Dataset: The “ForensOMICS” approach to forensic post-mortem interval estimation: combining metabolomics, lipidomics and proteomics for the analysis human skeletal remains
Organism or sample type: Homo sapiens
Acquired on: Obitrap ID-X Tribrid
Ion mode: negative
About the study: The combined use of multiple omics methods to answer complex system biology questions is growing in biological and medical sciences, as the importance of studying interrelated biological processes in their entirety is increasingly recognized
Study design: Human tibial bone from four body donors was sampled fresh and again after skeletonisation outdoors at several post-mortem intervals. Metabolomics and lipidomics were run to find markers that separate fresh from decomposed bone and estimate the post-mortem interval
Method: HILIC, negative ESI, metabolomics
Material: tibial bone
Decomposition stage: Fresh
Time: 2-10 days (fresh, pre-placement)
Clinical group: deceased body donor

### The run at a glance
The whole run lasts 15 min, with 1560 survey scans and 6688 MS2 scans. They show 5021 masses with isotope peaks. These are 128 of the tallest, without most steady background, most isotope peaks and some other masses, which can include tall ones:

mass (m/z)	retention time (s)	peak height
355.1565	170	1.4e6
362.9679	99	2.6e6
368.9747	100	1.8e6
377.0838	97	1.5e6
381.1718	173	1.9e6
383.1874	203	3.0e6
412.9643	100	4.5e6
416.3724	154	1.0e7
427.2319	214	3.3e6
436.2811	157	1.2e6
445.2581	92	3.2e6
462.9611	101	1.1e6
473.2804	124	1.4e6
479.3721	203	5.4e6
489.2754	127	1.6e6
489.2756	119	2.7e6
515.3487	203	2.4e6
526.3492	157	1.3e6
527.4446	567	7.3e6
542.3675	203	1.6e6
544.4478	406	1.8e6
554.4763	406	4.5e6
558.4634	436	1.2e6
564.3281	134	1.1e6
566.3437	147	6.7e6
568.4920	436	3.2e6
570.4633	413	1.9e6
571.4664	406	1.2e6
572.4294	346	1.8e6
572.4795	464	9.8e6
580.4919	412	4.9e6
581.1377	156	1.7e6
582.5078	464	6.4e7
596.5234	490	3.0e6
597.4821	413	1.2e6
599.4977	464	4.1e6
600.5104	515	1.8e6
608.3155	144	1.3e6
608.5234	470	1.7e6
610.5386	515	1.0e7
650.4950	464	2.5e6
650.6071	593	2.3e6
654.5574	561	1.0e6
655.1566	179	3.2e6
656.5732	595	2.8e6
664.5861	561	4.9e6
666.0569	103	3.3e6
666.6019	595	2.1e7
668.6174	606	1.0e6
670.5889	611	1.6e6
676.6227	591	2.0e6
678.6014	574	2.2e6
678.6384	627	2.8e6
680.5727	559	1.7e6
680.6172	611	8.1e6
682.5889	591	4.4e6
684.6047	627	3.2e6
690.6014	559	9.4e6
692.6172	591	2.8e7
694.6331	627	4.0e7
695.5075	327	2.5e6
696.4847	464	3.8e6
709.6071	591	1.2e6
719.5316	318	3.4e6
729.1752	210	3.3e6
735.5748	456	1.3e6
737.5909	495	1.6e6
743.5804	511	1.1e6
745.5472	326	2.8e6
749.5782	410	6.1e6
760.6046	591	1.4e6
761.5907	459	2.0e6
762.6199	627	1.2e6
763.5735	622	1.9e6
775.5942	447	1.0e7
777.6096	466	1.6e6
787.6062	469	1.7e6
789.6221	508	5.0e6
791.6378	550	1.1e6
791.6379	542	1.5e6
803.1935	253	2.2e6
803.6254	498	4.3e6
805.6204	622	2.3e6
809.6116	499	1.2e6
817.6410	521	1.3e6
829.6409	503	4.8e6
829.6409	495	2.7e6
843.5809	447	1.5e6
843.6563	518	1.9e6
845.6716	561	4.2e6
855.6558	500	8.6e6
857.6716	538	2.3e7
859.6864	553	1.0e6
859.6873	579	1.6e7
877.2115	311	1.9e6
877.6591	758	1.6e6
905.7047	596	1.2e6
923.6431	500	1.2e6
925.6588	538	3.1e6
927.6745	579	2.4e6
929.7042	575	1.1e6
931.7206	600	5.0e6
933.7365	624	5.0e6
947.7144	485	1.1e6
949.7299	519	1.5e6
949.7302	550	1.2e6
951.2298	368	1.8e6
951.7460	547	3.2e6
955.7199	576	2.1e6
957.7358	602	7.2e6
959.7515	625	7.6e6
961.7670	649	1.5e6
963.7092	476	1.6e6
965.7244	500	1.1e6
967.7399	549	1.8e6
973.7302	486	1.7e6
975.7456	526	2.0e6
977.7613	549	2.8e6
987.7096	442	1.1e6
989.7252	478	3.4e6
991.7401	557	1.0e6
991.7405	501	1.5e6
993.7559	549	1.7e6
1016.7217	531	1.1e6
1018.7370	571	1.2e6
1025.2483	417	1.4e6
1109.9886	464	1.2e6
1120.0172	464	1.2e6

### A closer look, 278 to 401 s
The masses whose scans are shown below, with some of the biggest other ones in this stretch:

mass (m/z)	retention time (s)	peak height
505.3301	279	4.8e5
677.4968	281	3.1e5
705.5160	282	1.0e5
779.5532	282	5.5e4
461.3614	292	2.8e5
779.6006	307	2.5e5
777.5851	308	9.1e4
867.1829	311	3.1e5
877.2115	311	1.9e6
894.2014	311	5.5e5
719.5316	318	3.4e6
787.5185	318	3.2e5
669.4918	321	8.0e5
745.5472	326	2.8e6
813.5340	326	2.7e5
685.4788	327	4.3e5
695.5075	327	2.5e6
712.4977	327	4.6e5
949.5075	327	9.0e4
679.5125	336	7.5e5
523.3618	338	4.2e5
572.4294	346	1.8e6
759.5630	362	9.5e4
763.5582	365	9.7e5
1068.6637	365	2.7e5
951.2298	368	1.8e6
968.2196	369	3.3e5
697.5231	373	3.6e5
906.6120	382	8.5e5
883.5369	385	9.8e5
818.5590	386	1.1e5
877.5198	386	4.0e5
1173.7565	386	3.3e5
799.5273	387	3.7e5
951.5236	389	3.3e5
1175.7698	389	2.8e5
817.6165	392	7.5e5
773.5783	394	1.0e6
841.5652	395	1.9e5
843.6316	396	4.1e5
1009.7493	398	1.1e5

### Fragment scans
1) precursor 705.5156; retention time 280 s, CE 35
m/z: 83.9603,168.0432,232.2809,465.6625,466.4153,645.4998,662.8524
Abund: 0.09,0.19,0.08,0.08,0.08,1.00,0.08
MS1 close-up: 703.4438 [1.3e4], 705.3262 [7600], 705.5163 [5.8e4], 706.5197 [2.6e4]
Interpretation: Lipid: SM 31:1;O2 (C36H73N2O6P, [M+HCOO]-). Only the total of carbons and double bonds is known.

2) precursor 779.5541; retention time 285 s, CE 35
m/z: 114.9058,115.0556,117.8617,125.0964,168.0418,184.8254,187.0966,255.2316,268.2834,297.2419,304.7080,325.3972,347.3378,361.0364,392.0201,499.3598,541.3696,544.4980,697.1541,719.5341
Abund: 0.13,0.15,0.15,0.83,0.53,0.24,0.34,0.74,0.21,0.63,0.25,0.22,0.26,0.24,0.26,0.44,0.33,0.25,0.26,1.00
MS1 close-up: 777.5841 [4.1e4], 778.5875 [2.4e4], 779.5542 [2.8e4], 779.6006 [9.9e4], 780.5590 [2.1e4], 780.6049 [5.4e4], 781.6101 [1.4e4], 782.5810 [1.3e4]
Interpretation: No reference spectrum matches. Formula: undetermined. Mass differences fit C2H4O2 to 719.5341. The spectrum may be mixed.

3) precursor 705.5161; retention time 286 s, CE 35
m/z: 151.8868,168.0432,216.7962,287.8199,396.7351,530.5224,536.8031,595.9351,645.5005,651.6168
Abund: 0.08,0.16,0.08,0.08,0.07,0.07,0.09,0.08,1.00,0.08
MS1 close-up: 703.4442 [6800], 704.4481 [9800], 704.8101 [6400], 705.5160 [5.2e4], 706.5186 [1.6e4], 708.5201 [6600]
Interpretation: Lipid: SM 31:1;O2 (C36H73N2O6P, [M+HCOO]-).

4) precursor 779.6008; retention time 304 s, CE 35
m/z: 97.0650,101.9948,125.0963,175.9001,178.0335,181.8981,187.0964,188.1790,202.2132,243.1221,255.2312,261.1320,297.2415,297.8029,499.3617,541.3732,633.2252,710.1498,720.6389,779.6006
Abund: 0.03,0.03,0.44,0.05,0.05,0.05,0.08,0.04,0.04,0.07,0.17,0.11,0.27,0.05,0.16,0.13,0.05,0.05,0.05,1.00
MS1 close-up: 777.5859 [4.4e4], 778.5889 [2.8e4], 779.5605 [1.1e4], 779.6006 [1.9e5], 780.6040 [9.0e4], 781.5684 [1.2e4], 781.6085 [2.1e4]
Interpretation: C46H83O9-; most likely C46H84O9 as [M-H]-. No structure assigned. (p = 0.95).
Peak assignments: 97.0650 C6H9O-; 125.0963 C8H13O-; 187.0964 C9H15O4-; 243.1221 C12H19O5-; 255.2312 C16H31O2-; 261.1320 C12H21O6-; 297.2415 C18H33O3-; 499.3617 C28H51O7-; 541.3732 C30H53O8-; 779.6006 C46H83O9- precursor

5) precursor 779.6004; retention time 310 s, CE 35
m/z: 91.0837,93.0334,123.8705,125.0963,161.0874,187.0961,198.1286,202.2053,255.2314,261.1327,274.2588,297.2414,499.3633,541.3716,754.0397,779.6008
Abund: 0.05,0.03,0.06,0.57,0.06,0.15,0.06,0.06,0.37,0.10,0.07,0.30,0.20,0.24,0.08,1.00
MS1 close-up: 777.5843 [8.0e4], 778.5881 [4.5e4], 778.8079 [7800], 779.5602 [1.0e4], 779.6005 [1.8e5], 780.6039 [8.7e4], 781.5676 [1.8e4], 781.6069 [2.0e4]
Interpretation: C46H83O9-; most likely C46H84O9 as [M-H]-. No structure assigned. (p = 0.96).
Peak assignments: 93.0334 C6H5O-; 125.0963 C8H13O-; 187.0961 C9H15O4-; 255.2314 C16H31O2-; 261.1327 C12H21O6-; 297.2414 C18H33O3-; 499.3633 C28H51O7-; 541.3716 C30H53O8-; 779.6008 C46H83O9- precursor

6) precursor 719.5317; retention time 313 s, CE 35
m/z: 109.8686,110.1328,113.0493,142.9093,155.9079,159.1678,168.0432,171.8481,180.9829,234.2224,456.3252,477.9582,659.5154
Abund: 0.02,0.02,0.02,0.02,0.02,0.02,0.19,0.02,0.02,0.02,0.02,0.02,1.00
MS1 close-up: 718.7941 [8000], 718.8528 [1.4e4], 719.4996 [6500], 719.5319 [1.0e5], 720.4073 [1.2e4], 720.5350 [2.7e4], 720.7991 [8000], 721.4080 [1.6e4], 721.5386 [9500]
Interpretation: SM 32:1;O2, C37H75N2O6P, [M+HCOO]-; sphingomyelin by its class-specific fragments.

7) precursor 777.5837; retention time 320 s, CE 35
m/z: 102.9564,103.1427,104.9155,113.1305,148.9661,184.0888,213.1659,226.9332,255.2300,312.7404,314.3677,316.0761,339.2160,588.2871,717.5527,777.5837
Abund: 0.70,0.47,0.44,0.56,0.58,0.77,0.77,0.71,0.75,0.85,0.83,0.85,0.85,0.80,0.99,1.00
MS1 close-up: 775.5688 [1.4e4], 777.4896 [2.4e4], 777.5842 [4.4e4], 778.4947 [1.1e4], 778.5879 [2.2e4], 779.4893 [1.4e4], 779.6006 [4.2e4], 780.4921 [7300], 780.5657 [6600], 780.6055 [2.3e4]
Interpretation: Tentative composition C46H81O9-. This scan alone may not settle the call. Some main peaks are unassigned, so the spectrum may be mixed.

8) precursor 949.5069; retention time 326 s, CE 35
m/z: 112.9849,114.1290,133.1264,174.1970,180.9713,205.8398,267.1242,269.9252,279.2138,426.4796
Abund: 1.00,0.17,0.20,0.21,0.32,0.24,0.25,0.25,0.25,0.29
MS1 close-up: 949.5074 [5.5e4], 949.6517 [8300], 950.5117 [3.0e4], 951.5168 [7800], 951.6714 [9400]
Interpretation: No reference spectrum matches. Formula: undetermined.

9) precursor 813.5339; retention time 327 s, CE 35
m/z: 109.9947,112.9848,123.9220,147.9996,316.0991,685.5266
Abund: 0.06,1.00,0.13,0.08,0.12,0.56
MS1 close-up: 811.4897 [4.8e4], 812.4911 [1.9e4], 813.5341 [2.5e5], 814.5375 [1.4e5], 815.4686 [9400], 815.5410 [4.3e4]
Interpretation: The ion is C41H79N2NaO10P-. Another ion of the same compound would help confirm this. (p = 0.97).
Peak assignments: 112.9848 C2H2NaO4-; 147.9996 C5H3NNaO3-

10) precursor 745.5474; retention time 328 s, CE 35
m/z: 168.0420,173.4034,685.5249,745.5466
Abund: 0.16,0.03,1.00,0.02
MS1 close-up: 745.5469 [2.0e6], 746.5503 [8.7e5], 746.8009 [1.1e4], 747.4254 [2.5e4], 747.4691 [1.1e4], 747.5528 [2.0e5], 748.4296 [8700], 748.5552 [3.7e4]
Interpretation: [M+HCOO]- of SM 34:2;O2, C39H77N2O6P. (p = 0.95).
Peak assignments: 168.0420 C4H11NO4P-; 685.5249 C38H74N2O6P- (loss of C2H4O2); 745.5466 C40H78N2O8P- precursor

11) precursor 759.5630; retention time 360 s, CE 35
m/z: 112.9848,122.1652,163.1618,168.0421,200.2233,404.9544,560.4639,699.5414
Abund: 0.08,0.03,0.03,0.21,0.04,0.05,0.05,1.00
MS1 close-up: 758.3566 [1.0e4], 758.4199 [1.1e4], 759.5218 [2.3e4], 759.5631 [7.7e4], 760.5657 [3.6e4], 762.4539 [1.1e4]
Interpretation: Level 3: SM 35:2;O2 | C40H79N2O6P | [M+HCOO]-.
Peak assignments: 168.0421 C4H11NO4P-; 560.4639 C35H62NO4-; 699.5414 C39H76N2O6P- (loss of C2H4O2)

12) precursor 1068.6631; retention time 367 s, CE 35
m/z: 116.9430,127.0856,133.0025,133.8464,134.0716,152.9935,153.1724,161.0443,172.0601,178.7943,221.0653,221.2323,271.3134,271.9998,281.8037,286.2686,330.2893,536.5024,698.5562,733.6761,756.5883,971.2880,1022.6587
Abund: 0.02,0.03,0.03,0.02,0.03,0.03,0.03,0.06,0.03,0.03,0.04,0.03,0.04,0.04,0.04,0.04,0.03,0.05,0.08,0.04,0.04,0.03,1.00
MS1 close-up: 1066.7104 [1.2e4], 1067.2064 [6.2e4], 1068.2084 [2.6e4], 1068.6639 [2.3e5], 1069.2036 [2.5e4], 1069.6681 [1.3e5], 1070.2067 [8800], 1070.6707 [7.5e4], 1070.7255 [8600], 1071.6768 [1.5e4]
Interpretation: The ion is C53H98NO20-. (p = 0.99).
Peak assignments: 161.0443 C6H9O5-; 221.0653 C8H13O7-; 698.5562 C40H76NO8-; 1022.6587 C52H96NO18- (loss of CH2O2)

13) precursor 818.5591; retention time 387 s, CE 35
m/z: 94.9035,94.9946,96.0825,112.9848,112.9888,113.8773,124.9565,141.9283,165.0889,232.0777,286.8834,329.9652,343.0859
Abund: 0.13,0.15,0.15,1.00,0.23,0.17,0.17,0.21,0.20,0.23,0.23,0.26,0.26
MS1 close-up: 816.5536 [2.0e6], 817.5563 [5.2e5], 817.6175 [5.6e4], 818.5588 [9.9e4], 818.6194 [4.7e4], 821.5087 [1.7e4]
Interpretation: Tentative composition C43H80NO13-. Another ion of the same compound would help confirm this. Some main peaks are unassigned, so the spectrum may be mixed.

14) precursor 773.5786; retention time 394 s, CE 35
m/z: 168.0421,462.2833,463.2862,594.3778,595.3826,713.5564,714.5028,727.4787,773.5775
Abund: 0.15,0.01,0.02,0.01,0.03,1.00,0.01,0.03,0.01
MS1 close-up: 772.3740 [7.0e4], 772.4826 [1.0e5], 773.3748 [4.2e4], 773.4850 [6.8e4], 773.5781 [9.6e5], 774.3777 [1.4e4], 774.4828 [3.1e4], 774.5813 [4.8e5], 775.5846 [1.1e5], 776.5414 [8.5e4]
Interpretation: SM 36:2;O2, C41H81N2O6P, [M+HCOO]-; sphingomyelin by its class-specific fragments.
Peak assignments: 168.0421 C4H11NO4P-; 713.5564 C40H78N2O6P- (loss of C2H4O2); 773.5775 C42H82N2O8P- precursor

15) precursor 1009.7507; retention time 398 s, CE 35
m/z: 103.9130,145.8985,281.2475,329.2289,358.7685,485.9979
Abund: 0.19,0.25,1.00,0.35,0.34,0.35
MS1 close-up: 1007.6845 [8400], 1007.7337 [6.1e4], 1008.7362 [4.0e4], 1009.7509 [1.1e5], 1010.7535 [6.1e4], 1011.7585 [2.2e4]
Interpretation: Tentative composition C65H101O8-.
Peak assignments: 281.2475 C18H33O2-

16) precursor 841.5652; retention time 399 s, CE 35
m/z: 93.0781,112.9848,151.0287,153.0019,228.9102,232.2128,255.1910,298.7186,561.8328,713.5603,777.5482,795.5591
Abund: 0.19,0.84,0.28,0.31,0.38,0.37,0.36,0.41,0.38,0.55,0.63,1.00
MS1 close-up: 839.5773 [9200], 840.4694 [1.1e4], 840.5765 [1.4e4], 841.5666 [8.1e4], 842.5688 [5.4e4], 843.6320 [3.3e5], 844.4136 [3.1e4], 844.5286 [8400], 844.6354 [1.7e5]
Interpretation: Appears at about the same time as scan 14, and together they fit one molecule, C41H81N2O6P, as [M+HCOO]- there and [M+HCOO+HCOONa]- here. That would make the ion C43H83N2NaO10P-.
Peak assignments: 112.9848 C2H2NaO4-; 255.1910 C13H28NaO3-; 795.5591 C42H81N2NaO8P- (loss of CH2O2)

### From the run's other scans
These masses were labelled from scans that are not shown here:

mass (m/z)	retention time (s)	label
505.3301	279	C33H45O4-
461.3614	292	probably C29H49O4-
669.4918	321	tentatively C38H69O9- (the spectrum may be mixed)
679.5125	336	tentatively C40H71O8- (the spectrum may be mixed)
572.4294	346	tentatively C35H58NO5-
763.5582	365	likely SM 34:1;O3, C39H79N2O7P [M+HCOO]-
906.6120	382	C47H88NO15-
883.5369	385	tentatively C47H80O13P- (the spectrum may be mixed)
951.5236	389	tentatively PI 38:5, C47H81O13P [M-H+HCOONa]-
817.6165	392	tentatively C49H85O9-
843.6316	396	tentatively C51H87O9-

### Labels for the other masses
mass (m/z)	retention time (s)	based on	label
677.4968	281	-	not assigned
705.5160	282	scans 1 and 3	SM 31:1;O2, C36H73N2O6P [M+HCOO]-
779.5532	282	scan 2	not assigned
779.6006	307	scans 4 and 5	probably C46H84O9 [M-H]-
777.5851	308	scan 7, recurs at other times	tentatively C46H81O9- (the spectrum may be mixed) (perhaps background, or a peak's tail)
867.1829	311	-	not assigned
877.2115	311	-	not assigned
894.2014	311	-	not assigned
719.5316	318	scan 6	SM 32:1;O2, C37H75N2O6P [M+HCOO]-
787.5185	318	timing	probably [M+HCOO+HCOONa]- of the molecule that gives 719.5316 (SM 32:1;O2)
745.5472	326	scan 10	SM 34:2;O2, C39H77N2O6P [M+HCOO]-
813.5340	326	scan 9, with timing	probably [M+HCOO+HCOONa]- of the molecule that gives 745.5472 (SM 34:2;O2)
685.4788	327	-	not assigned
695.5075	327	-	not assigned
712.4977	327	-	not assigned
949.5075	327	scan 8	not assigned
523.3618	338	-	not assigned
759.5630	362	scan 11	SM 35:2;O2, C40H79N2O6P [M+HCOO]-
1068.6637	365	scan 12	C53H98NO20-
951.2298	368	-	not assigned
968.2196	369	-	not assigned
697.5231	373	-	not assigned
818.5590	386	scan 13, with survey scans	probably an isotope peak of 815.5500, and not the ion that its scan alone suggests
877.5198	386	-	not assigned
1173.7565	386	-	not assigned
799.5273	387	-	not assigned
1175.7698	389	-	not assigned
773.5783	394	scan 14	SM 36:2;O2, C41H81N2O6P [M+HCOO]-
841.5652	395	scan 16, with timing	probably [M+HCOO+HCOONa]- of the molecule that gives 773.5783 (SM 36:2;O2)
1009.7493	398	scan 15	tentatively C65H101O8-

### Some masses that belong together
- At 318 s, 2 masses probably come from one molecule, SM 32:1;O2 (C37H75N2O6P): 719.5316 [M+HCOO]- and 787.5185 [M+HCOO+HCOONa]-.
- At 326 s, 2 masses probably come from one molecule, SM 34:2;O2 (C39H77N2O6P): 745.5472 [M+HCOO]- and 813.5340 [M+HCOO+HCOONa]-.
- At 394 s, 2 masses probably come from one molecule, SM 36:2;O2 (C41H81N2O6P): 773.5783 [M+HCOO]- and 841.5652 [M+HCOO+HCOONa]-.